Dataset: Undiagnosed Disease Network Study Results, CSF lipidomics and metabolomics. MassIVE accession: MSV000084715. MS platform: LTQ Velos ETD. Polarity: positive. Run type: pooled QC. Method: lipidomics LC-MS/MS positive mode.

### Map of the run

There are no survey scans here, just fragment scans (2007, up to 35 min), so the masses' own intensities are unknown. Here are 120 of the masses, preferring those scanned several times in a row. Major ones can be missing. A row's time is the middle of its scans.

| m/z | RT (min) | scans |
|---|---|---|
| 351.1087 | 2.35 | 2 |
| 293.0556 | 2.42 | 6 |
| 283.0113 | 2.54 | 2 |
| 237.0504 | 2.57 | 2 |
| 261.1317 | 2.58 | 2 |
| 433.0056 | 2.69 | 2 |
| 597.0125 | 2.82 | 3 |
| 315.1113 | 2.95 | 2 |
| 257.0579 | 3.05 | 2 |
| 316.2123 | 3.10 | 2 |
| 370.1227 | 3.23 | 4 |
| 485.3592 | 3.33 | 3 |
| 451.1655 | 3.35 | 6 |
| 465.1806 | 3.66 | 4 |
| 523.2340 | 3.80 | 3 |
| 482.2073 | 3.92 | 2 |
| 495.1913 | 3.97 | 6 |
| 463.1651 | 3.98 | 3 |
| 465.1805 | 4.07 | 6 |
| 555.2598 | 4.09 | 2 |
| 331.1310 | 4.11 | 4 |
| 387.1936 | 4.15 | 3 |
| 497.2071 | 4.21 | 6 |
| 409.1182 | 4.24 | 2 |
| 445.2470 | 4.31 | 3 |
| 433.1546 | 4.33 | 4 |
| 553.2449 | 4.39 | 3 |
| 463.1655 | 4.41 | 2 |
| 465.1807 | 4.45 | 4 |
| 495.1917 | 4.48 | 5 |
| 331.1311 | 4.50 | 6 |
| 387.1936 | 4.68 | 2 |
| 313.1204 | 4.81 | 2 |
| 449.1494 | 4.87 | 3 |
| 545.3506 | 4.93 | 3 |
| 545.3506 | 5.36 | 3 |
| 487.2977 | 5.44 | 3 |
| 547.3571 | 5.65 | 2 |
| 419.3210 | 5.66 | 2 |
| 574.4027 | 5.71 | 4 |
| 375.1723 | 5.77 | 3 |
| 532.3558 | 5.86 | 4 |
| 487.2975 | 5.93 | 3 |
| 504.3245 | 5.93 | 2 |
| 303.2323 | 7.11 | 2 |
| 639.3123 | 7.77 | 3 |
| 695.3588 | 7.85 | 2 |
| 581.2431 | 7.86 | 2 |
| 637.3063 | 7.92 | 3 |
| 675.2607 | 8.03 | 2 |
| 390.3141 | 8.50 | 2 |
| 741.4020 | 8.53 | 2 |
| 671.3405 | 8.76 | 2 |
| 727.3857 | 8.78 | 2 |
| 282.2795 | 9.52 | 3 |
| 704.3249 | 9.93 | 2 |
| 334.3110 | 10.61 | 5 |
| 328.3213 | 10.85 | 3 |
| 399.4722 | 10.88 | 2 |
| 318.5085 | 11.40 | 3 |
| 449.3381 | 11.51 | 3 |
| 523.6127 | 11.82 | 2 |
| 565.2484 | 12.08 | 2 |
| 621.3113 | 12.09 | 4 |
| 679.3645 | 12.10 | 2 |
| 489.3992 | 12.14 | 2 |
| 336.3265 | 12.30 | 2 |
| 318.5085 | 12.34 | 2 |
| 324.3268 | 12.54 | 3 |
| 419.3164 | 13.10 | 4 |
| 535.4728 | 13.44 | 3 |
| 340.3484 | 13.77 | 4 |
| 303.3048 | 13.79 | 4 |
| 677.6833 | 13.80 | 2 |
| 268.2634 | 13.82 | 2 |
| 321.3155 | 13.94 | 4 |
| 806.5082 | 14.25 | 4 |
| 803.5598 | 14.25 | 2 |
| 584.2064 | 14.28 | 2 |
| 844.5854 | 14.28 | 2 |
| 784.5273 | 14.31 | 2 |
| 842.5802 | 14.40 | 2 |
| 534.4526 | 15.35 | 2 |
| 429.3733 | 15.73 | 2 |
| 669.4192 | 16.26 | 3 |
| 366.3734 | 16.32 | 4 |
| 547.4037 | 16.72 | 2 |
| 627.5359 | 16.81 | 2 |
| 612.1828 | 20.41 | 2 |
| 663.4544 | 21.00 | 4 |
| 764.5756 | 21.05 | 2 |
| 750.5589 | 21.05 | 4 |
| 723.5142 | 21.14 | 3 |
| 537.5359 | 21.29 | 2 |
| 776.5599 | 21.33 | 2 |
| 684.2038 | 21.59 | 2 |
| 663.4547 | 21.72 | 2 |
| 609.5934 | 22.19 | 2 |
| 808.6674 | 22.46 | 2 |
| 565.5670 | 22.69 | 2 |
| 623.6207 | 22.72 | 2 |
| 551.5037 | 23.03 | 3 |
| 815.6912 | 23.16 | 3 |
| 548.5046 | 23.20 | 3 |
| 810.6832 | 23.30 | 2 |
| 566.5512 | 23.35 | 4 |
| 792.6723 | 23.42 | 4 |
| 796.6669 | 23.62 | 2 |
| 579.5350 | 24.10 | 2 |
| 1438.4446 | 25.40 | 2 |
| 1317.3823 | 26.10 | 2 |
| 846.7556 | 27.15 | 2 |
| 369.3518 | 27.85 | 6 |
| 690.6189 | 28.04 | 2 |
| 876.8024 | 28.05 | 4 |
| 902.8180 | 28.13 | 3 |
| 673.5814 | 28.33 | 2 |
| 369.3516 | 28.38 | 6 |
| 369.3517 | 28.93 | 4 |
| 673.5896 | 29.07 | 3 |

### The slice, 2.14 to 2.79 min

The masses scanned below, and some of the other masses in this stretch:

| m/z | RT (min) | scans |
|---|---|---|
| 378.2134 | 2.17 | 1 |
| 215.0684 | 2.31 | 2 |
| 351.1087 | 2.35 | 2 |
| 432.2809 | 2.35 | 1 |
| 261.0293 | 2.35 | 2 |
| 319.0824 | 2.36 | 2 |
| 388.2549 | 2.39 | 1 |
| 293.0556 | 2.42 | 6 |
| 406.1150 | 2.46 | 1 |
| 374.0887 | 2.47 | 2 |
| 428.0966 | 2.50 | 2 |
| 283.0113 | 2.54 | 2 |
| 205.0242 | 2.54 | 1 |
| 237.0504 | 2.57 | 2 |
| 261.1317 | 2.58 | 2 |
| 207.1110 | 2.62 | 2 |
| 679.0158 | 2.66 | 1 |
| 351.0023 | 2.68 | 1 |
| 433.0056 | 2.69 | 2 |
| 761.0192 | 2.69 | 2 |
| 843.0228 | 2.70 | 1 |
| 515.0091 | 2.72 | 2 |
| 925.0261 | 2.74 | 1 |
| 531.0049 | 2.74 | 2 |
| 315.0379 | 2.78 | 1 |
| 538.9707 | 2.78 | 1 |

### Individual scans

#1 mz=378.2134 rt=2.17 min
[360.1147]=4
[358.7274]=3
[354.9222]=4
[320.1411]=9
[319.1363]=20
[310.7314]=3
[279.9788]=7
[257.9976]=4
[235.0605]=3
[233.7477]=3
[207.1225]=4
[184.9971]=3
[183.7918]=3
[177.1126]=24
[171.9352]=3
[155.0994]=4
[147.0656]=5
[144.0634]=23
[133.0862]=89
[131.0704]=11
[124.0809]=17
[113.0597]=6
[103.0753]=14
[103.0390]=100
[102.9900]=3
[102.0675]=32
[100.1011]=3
Ion formula probably C17H32NO8+. This scan alone may not settle the call. Confidence 0.72.
Assigned peaks: 103.0390 C4H7O3+; 103.0753 C5H11O2+; 113.0597 C6H9O2+; 131.0704 C6H11O3+; 133.0862 C6H13O3+; 147.0656 C6H11O4+; 177.1126 C8H17O4+; 207.1225 C9H19O5+

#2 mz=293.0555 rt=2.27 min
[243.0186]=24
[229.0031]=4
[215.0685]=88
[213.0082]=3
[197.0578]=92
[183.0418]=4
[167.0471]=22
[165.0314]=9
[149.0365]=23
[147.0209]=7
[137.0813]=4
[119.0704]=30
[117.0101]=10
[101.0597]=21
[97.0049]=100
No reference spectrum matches. Formula candidates: C7H19O8P2+, score 0.36; C12H15NaO5P+, score 0.11. Fragments with one fitting formula: 119.0704 C5H11O3+, 101.0597 C5H9O2+.

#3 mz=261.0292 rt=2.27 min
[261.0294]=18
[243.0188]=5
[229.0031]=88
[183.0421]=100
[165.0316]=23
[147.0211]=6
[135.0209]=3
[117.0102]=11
Reads as metal adduct ion. Confidence 0.72.

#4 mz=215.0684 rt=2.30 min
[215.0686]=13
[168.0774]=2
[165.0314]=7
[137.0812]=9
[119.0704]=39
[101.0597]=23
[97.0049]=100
Ion formula probably C6H16O6P+. Confidence 0.68.
Assigned peaks: 97.0049 CH6O3P+; 101.0597 C5H9O2+; 119.0704 C5H11O3+; 165.0314 C5H10O4P+; 215.0686 C6H16O6P+ precursor

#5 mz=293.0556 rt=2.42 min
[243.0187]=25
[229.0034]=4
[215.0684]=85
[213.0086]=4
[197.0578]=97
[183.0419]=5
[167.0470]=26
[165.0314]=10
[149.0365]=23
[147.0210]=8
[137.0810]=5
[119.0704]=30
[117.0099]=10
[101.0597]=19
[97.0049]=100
Ion formula probably C7H19O8P2+. This ion alone may not settle the call. Confidence 0.67.
Assigned peaks: 97.0049 CH6O3P+; 101.0597 C5H9O2+; 119.0704 C5H11O3+; 137.0810 C5H13O4+; 147.0210 C5H8O3P+; 149.0365 C5H10O3P+; 165.0314 C5H10O4P+; 167.0470 C5H12O4P+; 183.0419 C5H12O5P+; 197.0578 C6H14O5P+; 229.0034 C5H11O6P2+; 243.0187 C6H13O6P2+

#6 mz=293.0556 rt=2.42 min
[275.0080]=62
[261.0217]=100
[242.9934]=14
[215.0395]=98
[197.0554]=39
Ion formula probably C7H19O8P2+. This ion alone may not settle the call. Much of the strong signal is not assigned to this ion.

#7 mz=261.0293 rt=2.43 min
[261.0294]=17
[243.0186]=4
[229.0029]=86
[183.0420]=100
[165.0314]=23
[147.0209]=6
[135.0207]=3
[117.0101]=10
Reads as metal adduct ion. Confidence 0.72.

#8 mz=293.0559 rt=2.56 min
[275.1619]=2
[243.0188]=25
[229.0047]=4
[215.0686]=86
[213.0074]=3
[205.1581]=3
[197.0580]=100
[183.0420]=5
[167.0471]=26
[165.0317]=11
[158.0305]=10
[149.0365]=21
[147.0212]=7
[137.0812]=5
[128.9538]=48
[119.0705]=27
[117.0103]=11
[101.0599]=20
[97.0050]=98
Ion formula probably C7H19O8P2+. This ion alone may not settle the call. Confidence 0.68.
Assigned peaks: 97.0050 CH6O3P+; 101.0599 C5H9O2+; 119.0705 C5H11O3+; 137.0812 C5H13O4+; 147.0212 C5H8O3P+; 149.0365 C5H10O3P+; 165.0317 C5H10O4P+; 167.0471 C5H12O4P+; 183.0420 C5H12O5P+; 197.0580 C6H14O5P+; 243.0188 C6H13O6P2+

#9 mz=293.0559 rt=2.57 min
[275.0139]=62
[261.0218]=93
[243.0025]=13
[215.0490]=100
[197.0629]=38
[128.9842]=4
Ion formula probably C7H19O8P2+. This ion alone may not settle the call. Much of the strong signal is not assigned to this ion.

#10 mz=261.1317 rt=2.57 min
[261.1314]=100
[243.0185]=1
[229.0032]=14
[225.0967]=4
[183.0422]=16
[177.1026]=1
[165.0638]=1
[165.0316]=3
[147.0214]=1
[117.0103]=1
Ion formula probably C10H22NaO6+. This ion alone may not settle the call.

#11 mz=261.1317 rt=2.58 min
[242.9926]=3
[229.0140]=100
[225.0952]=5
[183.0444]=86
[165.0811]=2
Ion formula C10H22NaO6+; adduct and structure open. This ion alone may not settle the call. Much of the strong signal is not assigned to this ion.

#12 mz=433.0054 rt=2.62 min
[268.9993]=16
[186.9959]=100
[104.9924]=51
Likely salt cluster ion: C10H15O10Na6+. Confidence 0.87.

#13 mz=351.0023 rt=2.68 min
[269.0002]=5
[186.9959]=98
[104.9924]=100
Likely salt cluster ion: C8H12O8Na5+. Confidence 0.97.

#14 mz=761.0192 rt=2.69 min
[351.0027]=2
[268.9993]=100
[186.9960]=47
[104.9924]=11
Likely salt cluster ion: C18H27O18Na10+. Confidence 0.85.

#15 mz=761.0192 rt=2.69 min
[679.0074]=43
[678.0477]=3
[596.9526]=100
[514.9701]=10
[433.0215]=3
Likely salt cluster ion: C18H27O18Na10+. This scan alone may not settle the call. Confidence 0.84.

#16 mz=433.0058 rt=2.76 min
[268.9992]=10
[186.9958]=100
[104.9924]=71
Likely salt cluster ion: C10H15O10Na6+. Confidence 0.87.

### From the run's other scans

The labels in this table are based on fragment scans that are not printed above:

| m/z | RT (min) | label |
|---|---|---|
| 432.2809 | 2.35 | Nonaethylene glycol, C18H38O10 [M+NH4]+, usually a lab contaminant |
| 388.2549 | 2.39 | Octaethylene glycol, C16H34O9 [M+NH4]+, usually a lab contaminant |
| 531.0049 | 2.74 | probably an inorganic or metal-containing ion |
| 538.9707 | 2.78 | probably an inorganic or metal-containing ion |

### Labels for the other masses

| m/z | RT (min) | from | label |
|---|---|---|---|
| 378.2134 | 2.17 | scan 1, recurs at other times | tentatively C17H32NO8+ (perhaps background, or a peak's tail) |
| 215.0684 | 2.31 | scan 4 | tentatively C6H16O6P+ |
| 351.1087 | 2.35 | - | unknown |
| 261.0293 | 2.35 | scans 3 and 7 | probably a metal adduct ion |
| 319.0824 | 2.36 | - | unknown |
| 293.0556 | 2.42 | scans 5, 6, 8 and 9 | tentatively C7H19O8P2+ |
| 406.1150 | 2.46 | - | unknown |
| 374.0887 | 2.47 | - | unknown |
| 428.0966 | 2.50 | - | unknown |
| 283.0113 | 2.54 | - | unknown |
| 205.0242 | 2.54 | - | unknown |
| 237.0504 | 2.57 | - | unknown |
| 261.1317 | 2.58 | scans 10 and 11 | tentatively C10H22NaO6+ |
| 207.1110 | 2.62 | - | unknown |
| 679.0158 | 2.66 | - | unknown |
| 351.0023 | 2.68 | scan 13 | probably a salt cluster ion |
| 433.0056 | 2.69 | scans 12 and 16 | probably a salt cluster ion |
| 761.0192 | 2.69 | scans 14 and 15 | probably a salt cluster ion |
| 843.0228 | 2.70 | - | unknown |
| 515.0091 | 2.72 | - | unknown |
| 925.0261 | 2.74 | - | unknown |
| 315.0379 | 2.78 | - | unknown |